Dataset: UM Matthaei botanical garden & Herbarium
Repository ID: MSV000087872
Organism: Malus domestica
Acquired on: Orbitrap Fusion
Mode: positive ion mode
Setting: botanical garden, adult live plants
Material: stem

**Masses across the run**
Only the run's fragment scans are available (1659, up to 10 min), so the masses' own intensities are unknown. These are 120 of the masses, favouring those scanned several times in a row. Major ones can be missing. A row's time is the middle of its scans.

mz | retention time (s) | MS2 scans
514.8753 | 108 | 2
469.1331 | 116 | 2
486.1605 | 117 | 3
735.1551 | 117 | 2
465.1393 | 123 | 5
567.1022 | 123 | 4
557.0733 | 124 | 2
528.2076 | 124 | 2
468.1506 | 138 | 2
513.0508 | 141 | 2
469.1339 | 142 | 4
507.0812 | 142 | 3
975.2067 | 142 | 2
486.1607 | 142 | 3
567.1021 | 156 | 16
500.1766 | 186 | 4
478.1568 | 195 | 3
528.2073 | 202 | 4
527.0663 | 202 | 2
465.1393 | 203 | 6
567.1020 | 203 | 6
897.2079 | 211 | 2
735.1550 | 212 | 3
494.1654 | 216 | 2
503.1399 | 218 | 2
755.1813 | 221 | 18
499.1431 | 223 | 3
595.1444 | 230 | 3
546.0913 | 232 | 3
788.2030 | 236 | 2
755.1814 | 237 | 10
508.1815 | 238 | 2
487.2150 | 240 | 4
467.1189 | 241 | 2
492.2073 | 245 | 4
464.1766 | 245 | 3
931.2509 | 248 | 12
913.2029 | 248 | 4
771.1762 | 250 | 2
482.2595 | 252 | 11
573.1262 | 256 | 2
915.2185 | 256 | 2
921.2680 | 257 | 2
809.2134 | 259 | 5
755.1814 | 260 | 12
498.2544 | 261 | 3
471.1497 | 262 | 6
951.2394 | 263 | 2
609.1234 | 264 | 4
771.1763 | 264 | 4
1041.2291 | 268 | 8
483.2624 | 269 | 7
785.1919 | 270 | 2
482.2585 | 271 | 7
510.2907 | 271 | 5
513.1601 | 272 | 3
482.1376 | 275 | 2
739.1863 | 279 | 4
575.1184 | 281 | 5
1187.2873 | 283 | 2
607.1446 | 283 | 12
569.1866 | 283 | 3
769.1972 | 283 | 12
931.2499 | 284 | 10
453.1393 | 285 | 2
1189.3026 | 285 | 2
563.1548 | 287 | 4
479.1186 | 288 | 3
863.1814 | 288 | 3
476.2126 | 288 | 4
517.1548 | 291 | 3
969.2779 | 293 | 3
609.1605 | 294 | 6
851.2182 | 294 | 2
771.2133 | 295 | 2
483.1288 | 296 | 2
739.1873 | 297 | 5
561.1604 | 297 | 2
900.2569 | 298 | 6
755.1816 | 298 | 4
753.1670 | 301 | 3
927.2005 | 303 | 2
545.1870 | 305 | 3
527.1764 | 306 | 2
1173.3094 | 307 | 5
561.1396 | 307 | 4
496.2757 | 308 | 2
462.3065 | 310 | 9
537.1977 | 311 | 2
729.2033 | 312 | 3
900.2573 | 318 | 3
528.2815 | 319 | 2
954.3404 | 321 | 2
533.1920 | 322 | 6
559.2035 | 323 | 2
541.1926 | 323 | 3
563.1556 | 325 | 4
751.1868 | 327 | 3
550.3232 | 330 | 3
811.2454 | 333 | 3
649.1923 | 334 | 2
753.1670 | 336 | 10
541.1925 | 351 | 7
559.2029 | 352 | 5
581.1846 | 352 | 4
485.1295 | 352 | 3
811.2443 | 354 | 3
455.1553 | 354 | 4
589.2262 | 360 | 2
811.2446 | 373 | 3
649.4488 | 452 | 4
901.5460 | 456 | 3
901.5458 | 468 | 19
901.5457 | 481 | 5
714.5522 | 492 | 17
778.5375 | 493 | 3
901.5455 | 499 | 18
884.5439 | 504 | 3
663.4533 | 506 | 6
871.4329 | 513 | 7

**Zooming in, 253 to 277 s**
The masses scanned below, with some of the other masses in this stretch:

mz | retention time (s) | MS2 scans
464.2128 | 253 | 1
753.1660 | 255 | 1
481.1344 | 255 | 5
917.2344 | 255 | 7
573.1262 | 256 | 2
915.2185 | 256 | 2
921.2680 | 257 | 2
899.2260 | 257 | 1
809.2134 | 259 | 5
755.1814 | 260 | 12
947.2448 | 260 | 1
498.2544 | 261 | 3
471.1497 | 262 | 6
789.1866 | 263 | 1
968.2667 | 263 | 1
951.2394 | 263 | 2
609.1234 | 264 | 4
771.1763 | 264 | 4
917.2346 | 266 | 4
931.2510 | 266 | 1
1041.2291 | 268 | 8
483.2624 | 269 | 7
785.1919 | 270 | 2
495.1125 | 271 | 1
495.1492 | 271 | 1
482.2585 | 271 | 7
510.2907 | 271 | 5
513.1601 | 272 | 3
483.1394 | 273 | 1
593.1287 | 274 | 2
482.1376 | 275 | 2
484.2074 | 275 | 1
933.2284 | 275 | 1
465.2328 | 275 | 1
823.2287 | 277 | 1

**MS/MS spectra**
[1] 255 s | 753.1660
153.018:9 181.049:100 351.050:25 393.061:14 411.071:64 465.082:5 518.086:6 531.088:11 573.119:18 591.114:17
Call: Tentative composition C36H33O18+.
Peak assignments:
- 591.114: C30H23O13+
- 573.119: C34H21O9+
- 465.082: C24H17O10+
- 411.071: C21H15O9+
- 393.061: C21H13O8+
- 351.050: C19H11O7+
- 181.049: C9H9O4+
- 153.018: C7H5O4+

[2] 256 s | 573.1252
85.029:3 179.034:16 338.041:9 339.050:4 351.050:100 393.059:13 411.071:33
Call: Neutral losses: C6H10O5 to 411.071. Ranked ion formulas (unconfirmed): C27H25O14+ 0.72. Top candidate: [M+H]+ of C27H24O14. Under C27H25O14+: fragment formulas: 411.071 C21H15O9+, 393.059 C21H13O8+, 351.050 C19H11O7+, 179.034 C9H7O4+. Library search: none.

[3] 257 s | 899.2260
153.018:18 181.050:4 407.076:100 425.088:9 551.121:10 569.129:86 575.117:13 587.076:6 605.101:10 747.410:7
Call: Likely formula C42H42O22 ([M+H]+, ion C42H43O22+).
Peak assignments:
- 605.101: C23H25O19+
- 587.076: C19H23O21+
- 575.117: C30H23O12+
- 569.129: C28H25O13+
- 551.121: C28H23O12+
- 425.088: C22H17O9+
- 407.076: C22H15O8+
- 181.050: C9H9O4+
- 153.018: C7H5O4+

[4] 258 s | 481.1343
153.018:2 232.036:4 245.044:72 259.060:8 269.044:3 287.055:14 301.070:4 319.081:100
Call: Likely formula C22H24O12 ([M+H]+, ion C22H25O12+).
Peak assignments:
- 319.081: C16H15O7+
- 287.055: C15H11O6+
- 259.060: C14H11O5+
- 245.044: C13H9O5+

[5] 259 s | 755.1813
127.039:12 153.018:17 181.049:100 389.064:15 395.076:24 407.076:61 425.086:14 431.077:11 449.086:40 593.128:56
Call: Likely formula C36H34O18 ([M+H]+, ion C36H35O18+).
Peak assignments:
- 593.128: C30H25O13+
- 449.086: C24H17O9+
- 431.077: C24H15O8+
- 425.086: C22H17O9+
- 407.076: C22H15O8+
- 395.076: C21H15O8+
- 389.064: C22H13O7+
- 181.049: C9H9O4+
- 153.018: C7H5O4+
- 127.039: C6H7O3+

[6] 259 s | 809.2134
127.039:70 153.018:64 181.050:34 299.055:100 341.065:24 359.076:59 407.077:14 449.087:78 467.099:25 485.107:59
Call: Tentative composition C34H42NaO21+. This scan alone may not settle the call.
Peak assignments:
- 485.107: C22H22NaO11+
- 449.087: C22H18NaO9+
- 407.077: C22H15O8+
- 299.055: C16H11O6+
- 181.050: C9H9O4+
- 153.018: C7H5O4+
- 127.039: C6H7O3+
Structure candidates for C34H42O21 [M+Na]+, most likely first:
- COc1cc(-c2oc3cc(O)cc(O)c3c(=O)c2OC2OC(CO)C(O)C(O)C2OC2OC(COC3OC(C)C(O)C(O)C3O)C(O)C(O)C2O)ccc1O (in silico), p=0.08
- COc1cc(-c2oc3cc(O)cc(O)c3c(=O)c2OC2OC(COC3OC(C)C(O)C(OC4OC(CO)C(O)C(O)C4O)C3O)C(O)C(O)C2O)ccc1O, p=0.03
- other, p=0.89

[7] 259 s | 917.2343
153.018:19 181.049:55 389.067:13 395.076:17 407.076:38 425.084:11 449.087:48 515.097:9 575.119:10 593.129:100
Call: Likely formula C42H44O23 ([M+H]+, ion C42H45O23+).
Peak assignments:
- 593.129: C30H25O13+
- 575.119: C30H23O12+
- 515.097: C28H19O10+
- 449.087: C24H17O9+
- 407.076: C22H15O8+
- 395.076: C21H15O8+
- 389.067: C22H13O7+
- 181.049: C9H9O4+
- 153.018: C7H5O4+

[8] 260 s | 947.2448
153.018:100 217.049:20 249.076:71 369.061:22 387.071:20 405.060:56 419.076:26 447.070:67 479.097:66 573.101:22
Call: Tentative composition C43H47O24+.
Peak assignments:
- 573.101: C30H21O12+
- 479.097: C25H19O10+
- 447.070: C24H15O9+
- 419.076: C23H15O8+
- 405.060: C22H13O8+
- 387.071: C19H15O9+
- 369.061: C19H13O8+
- 249.076: C13H13O5+
- 217.049: C12H9O4+
- 153.018: C7H5O4+

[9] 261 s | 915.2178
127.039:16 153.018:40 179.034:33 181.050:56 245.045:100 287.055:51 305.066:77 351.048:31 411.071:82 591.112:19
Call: Tentative composition C42H43O23+.
Peak assignments:
- 591.112: C30H23O13+
- 411.071: C21H15O9+
- 305.066: C15H13O7+
- 287.055: C15H11O6+
- 245.045: C13H9O5+
- 181.050: C9H9O4+
- 179.034: C9H7O4+
- 153.018: C7H5O4+
- 127.039: C6H7O3+

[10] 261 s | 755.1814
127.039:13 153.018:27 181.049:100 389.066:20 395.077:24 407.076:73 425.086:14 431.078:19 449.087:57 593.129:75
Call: Likely formula C36H34O18 ([M+H]+, ion C36H35O18+).
Peak assignments:
- 593.129: C30H25O13+
- 449.087: C24H17O9+
- 431.078: C24H15O8+
- 425.086: C22H17O9+
- 407.076: C22H15O8+
- 395.077: C21H15O8+
- 389.066: C22H13O7+
- 181.049: C9H9O4+
- 153.018: C7H5O4+
- 127.039: C6H7O3+

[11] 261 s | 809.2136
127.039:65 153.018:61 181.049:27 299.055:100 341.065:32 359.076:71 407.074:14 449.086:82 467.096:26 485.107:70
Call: Tentative composition C34H42NaO21+. This scan alone may not settle the call.
Peak assignments:
- 449.086: C22H18NaO9+
- 407.074: C20H16NaO8+
- 341.065: C18H13O7+
- 299.055: C16H11O6+
- 181.049: C9H9O4+
- 153.018: C7H5O4+
- 127.039: C6H7O3+
Structure candidates for C34H42O21 [M+Na]+, most likely first:
- COc1cc(-c2oc3cc(O)cc(O)c3c(=O)c2OC2OC(CO)C(O)C(O)C2OC2OC(COC3OC(C)C(O)C(O)C3O)C(O)C(O)C2O)ccc1O (in silico), p=0.08
- COc1cc(-c2oc3cc(O)cc(O)c3c(=O)c2OC2OC(COC3OC(C)C(O)C(OC4OC(CO)C(O)C(O)C4O)C3O)C(O)C(O)C2O)ccc1O, p=0.03
- other, p=0.89

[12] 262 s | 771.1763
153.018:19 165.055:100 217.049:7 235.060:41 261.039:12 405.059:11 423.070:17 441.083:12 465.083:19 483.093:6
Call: Tentative composition C36H35O19+. Another ion of the same compound would help confirm this.
Peak assignments:
- 483.093: C24H19O11+
- 465.083: C24H17O10+
- 441.083: C22H17O10+
- 423.070: C22H15O9+
- 261.039: C13H9O6+
- 235.060: C12H11O5+
- 217.049: C12H9O4+
- 165.055: C9H9O3+
- 153.018: C7H5O4+

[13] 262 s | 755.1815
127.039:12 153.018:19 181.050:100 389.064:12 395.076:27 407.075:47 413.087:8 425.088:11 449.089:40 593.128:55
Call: Likely formula C36H34O18 ([M+H]+, ion C36H35O18+).
Peak assignments:
- 593.128: C30H25O13+
- 449.089: C24H17O9+
- 425.088: C22H17O9+
- 413.087: C21H17O9+
- 407.075: C22H15O8+
- 395.076: C21H15O8+
- 181.050: C9H9O4+
- 153.018: C7H5O4+
- 127.039: C6H7O3+

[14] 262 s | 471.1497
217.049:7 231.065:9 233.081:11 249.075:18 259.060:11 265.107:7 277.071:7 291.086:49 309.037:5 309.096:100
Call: The ion is C21H27O12+.
Peak assignments:
- 309.096: C15H17O7+
- 291.086: C15H15O6+
- 277.071: C14H13O6+
- 265.107: C14H17O5+
- 259.060: C14H11O5+
- 249.075: C13H13O5+
- 233.081: C13H13O4+
- 231.065: C13H11O4+
- 217.049: C12H9O4+

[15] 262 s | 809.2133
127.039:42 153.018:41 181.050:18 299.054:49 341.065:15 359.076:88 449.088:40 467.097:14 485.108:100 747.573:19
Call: Likely formula C34H42O21 ([M+Na]+, ion C34H42NaO21+). This scan alone may not settle the call.
Peak assignments:
- 359.076: C18H15O8+
- 181.050: C9H9O4+
- 153.018: C7H5O4+
- 127.039: C6H7O3+
Structure candidates for C34H42O21 [M+Na]+, most likely first:
- COc1cc(-c2oc3cc(O)cc(O)c3c(=O)c2OC2OC(CO)C(O)C(O)C2OC2OC(COC3OC(C)C(O)C(O)C3O)C(O)C(O)C2O)ccc1O (in silico), p=0.11
- COc1cc(-c2oc3cc(O)cc(O)c3c(=O)c2OC2OC(COC3OC(C)C(O)C(OC4OC(CO)C(O)C(O)C4O)C3O)C(O)C(O)C2O)ccc1O, p=0.03
- COc1cc(-c2oc3cc(O)cc(O)c3c(=O)c2OC2OC(CO)C(O)C(O)C2OC2OC(C)C(O)C(O)C2OC2OC(CO)C(O)C(O)C2O)ccc1O, p=0.03
- other, p=0.83

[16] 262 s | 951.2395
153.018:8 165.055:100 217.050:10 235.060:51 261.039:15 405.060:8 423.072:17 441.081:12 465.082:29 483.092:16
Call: Tentative composition C42H47O25+.
Peak assignments:
- 483.092: C24H19O11+
- 465.082: C24H17O10+
- 441.081: C22H17O10+
- 423.072: C22H15O9+
- 405.060: C22H13O8+
- 261.039: C13H9O6+
- 235.060: C12H11O5+
- 217.050: C12H9O4+
- 165.055: C9H9O3+
- 153.018: C7H5O4+

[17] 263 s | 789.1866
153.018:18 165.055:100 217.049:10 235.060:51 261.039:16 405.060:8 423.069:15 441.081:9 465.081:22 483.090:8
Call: Tentative composition C36H37O20+.
Peak assignments:
- 465.081: C24H17O10+
- 441.081: C22H17O10+
- 405.060: C22H13O8+
- 261.039: C13H9O6+
- 235.060: C12H11O5+
- 217.049: C12H9O4+
- 165.055: C9H9O3+
- 153.018: C7H5O4+

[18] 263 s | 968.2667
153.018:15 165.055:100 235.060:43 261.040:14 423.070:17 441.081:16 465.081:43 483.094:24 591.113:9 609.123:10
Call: Likely formula C42H46O25 ([M+NH4]+, ion C42H50NO25+).
Peak assignments:
- 609.123: C30H25O14+
- 591.113: C30H23O13+
- 483.094: C24H19O11+
- 465.081: C24H17O10+
- 441.081: C22H17O10+
- 423.070: C22H15O9+
- 261.040: C13H9O6+
- 235.060: C12H11O5+
- 165.055: C9H9O3+
- 153.018: C7H5O4+

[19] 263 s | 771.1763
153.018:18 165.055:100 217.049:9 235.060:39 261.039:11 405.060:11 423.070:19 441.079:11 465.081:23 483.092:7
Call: Tentative composition C36H35O19+. This scan alone may not settle the call.
Peak assignments:
- 483.092: C24H19O11+
- 465.081: C24H17O10+
- 423.070: C22H15O9+
- 405.060: C22H13O8+
- 261.039: C13H9O6+
- 235.060: C12H11O5+
- 217.049: C12H9O4+
- 165.055: C9H9O3+
- 153.018: C7H5O4+

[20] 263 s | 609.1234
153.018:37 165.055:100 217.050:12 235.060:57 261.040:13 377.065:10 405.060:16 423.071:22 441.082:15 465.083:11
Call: Likely formula C30H24O14 ([M+H]+, ion C30H25O14+).
Peak assignments:
- 465.083: C24H17O10+
- 441.082: C22H17O10+
- 423.071: C22H15O9+
- 405.060: C22H13O8+
- 377.065: C21H13O7+
- 261.040: C13H9O6+
- 235.060: C12H11O5+
- 217.050: C12H9O4+
- 165.055: C9H9O3+
- 153.018: C7H5O4+
Structure candidates for C30H24O14 [M+H]+, most likely first:
- O=C1C(O)=C2c3c(C4Oc5cc(O)cc(O)c5CC4O)cc(O)c(O)c3OC23CC1(O)OC1Cc2c(O)cc(O)cc2OC13, p=0.07
- Oc1cc(O)c2c(c1)OC1(c3cc(O)c(O)c(O)c3)Oc3cc4c(c(O)c3C2C1O)CC(O)C(c1cc(O)c(O)c(O)c1)O4, p=0.04
- other, p=0.89

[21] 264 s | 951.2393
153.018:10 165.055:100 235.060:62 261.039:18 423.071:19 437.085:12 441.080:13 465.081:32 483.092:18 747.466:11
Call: Appears at about the same time as scan 18, and the two masses fit one molecule, C42H46O25, as [M+NH4]+ there and [M+H]+ here. That would make the ion C42H47O25+.
Peak assignments:
- 483.092: C24H19O11+
- 465.081: C24H17O10+
- 441.080: C22H17O10+
- 437.085: C23H17O9+
- 423.071: C22H15O9+
- 261.039: C13H9O6+
- 235.060: C12H11O5+
- 165.055: C9H9O3+
- 153.018: C7H5O4+

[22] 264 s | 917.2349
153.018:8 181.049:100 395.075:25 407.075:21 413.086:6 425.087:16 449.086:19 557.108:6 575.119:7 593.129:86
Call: Tentative composition C42H45O23+.
Peak assignments:
- 593.129: C30H25O13+
- 575.119: C30H23O12+
- 557.108: C30H21O11+
- 449.086: C24H17O9+
- 425.087: C22H17O9+
- 413.086: C21H17O9+
- 407.075: C22H15O8+
- 395.075: C21H15O8+
- 181.049: C9H9O4+
- 153.018: C7H5O4+

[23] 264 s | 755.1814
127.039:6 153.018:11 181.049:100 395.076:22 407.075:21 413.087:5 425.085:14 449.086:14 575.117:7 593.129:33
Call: Likely formula C36H34O18 ([M+H]+, ion C36H35O18+).
Peak assignments:
- 593.129: C30H25O13+
- 575.117: C30H23O12+
- 449.086: C24H17O9+
- 425.085: C22H17O9+
- 413.087: C21H17O9+
- 407.075: C22H15O8+
- 395.076: C21H15O8+
- 181.049: C9H9O4+
- 153.018: C7H5O4+
- 127.039: C6H7O3+

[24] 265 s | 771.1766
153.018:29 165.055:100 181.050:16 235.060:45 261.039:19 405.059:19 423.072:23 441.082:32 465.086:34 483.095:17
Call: Likely formula C36H34O19 ([M+H]+, ion C36H35O19+). This scan alone may not settle the call.
Peak assignments:
- 483.095: C24H19O11+
- 465.086: C17H21O15+
- 441.082: C22H17O10+
- 423.072: C22H15O9+
- 261.039: C13H9O6+
- 235.060: C12H11O5+
- 181.050: C9H9O4+
- 165.055: C9H9O3+
- 153.018: C7H5O4+

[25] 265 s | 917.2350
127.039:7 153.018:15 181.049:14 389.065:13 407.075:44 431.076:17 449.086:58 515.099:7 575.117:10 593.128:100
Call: Likely formula C42H44O23 ([M+H]+, ion C42H45O23+).
Peak assignments:
- 593.128: C30H25O13+
- 575.117: C30H23O12+
- 515.099: C28H19O10+
- 449.086: C24H17O9+
- 431.076: C24H15O8+
- 407.075: C22H15O8+
- 389.065: C22H13O7+
- 181.049: C9H9O4+
- 153.018: C7H5O4+
- 127.039: C6H7O3+

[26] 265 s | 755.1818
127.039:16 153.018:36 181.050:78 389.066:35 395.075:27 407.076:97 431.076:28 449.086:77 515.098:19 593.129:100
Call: Likely formula C36H34O18 ([M+H]+, ion C36H35O18+).
Peak assignments:
- 593.129: C30H25O13+
- 515.098: C28H19O10+
- 449.086: C24H17O9+
- 431.076: C24H15O8+
- 407.076: C22H15O8+
- 395.075: C21H15O8+
- 389.066: C22H13O7+
- 181.050: C9H9O4+
- 153.018: C7H5O4+
- 127.039: C6H7O3+

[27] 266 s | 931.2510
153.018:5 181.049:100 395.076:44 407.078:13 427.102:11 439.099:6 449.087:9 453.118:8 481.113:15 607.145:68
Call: Tentative composition C43H47O23+.
Peak assignments:
- 607.145: C31H27O13+
- 481.113: C25H21O10+
- 453.118: C24H21O9+
- 449.087: C24H17O9+
- 427.102: C22H19O9+
- 407.078: C22H15O8+
- 395.076: C21H15O8+
- 181.049: C9H9O4+
- 153.018: C7H5O4+

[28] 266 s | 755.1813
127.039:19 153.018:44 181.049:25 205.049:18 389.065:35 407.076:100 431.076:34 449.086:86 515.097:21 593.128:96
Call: Likely formula C36H34O18 ([M+H]+, ion C36H35O18+).
Peak assignments:
- 593.128: C30H25O13+
- 515.097: C28H19O10+
- 449.086: C24H17O9+
- 431.076: C24H15O8+
- 407.076: C22H15O8+
- 389.065: C22H13O7+
- 205.049: C11H9O4+
- 181.049: C9H9O4+
- 153.018: C7H5O4+
- 127.039: C6H7O3+

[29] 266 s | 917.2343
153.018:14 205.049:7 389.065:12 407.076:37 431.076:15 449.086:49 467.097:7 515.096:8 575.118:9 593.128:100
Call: Likely formula C42H44O23 ([M+H]+, ion C42H45O23+).
Peak assignments:
- 593.128: C30H25O13+
- 575.118: C30H23O12+
- 515.096: C28H19O10+
- 467.097: C24H19O10+
- 449.086: C24H17O9+
- 431.076: C24H15O8+
- 407.076: C22H15O8+
- 389.065: C22H13O7+
- 205.049: C11H9O4+
- 153.018: C7H5O4+

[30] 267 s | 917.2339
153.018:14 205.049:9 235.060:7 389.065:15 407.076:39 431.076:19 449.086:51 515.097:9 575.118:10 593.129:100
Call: Likely formula C42H44O23 ([M+H]+, ion C42H45O23+).
Peak assignments:
- 593.129: C30H25O13+
- 575.118: C30H23O12+
- 515.097: C28H19O10+
- 449.086: C24H17O9+
- 431.076: C24H15O8+
- 407.076: C22H15O8+
- 389.065: C22H13O7+
- 235.060: C12H11O5+
- 205.049: C11H9O4+
- 153.018: C7H5O4+

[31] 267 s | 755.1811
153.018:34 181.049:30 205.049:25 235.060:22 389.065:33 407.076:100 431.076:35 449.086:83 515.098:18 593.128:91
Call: Likely formula C36H34O18 ([M+H]+, ion C36H35O18+).
Peak assignments:
- 593.128: C30H25O13+
- 515.098: C28H19O10+
- 449.086: C24H17O9+
- 431.076: C24H15O8+
- 407.076: C22H15O8+
- 389.065: C22H13O7+
- 235.060: C12H11O5+
- 205.049: C11H9O4+
- 181.049: C9H9O4+
- 153.018: C7H5O4+

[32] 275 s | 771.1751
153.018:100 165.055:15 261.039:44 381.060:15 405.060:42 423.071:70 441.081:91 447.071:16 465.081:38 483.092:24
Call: Likely formula C36H34O19 ([M+H]+, ion C36H35O19+).
Peak assignments:
- 483.092: C24H19O11+
- 465.081: C24H17O10+
- 447.071: C24H15O9+
- 441.081: C22H17O10+
- 423.071: C22H15O9+
- 405.060: C22H13O8+
- 381.060: C20H13O8+
- 261.039: C13H9O6+
- 165.055: C9H9O3+
- 153.018: C7H5O4+

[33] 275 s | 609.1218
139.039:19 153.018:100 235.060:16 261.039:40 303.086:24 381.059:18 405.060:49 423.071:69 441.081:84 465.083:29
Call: Likely formula C30H24O14 ([M+H]+, ion C30H25O14+).
Peak assignments:
- 465.083: C24H17O10+
- 441.081: C22H17O10+
- 423.071: C22H15O9+
- 405.060: C22H13O8+
- 381.059: C20H13O8+
- 303.086: C16H15O6+
- 261.039: C13H9O6+
- 235.060: C12H11O5+
- 153.018: C7H5O4+
- 139.039: C7H7O3+
Structure candidates for C30H24O14 [M+H]+, most likely first:
- O=C1C(O)=C2c3c(C4Oc5cc(O)cc(O)c5CC4O)cc(O)c(O)c3OC23CC1(O)OC1Cc2c(O)cc(O)cc2OC13, p=0.07
- Oc1cc(O)c2c(c1)OC1(c3cc(O)c(O)c(O)c3)Oc3cc4c(c(O)c3C2C1O)CC(O)C(c1cc(O)c(O)c(O)c1)O4, p=0.04
- other, p=0.89

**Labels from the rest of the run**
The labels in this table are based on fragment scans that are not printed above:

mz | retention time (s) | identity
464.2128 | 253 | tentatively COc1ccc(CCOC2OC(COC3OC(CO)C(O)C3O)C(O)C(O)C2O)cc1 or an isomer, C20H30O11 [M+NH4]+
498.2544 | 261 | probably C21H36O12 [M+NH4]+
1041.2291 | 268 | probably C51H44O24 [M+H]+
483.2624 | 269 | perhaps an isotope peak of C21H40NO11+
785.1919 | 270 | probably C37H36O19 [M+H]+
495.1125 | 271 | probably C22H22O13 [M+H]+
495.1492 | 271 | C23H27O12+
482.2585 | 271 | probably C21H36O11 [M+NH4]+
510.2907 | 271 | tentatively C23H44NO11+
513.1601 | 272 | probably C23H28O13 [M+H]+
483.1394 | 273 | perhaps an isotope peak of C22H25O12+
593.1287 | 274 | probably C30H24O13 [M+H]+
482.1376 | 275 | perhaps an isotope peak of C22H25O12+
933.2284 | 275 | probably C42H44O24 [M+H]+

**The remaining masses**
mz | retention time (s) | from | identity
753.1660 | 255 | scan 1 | tentatively C36H33O18+
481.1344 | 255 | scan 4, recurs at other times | probably C22H24O12 [M+H]+ (perhaps background, or a peak's tail)
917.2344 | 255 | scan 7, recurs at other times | probably C42H44O23 [M+H]+ (perhaps background, or a peak's tail)
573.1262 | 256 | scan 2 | no label
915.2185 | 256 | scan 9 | tentatively C42H43O23+
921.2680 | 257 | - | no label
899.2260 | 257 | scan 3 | probably C42H42O22 [M+H]+
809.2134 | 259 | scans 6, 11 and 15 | probably C34H42O21 [M+Na]+
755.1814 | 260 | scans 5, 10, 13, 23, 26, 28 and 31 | probably C36H34O18 [M+H]+
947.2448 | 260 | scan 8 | tentatively C43H47O24+
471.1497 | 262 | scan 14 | C21H27O12+
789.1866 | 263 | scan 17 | tentatively C36H37O20+
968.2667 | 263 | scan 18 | probably C42H46O25 [M+NH4]+
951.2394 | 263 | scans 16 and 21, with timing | probably [M+H]+ of the molecule that gives 968.2667 (C42H46O25)
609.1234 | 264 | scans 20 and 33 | probably C30H24O14 [M+H]+
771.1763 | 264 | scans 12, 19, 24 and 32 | probably C36H34O19 [M+H]+
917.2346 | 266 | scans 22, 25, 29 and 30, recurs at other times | probably C42H44O23 [M+H]+ (perhaps background, or a peak's tail)
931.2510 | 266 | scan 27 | tentatively C43H47O23+
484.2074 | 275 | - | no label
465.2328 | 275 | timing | probably [M+H]+ of the molecule that gives 482.2585 (C21H36O11)
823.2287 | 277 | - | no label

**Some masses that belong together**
- At 263 s, 2 masses probably come from one molecule, C42H46O25: 968.2667 [M+NH4]+ and 951.2394 [M+H]+.
- At 271 s, 2 masses probably come from one molecule, C21H36O11: 482.2585 [M+NH4]+ and 465.2328 [M+H]+.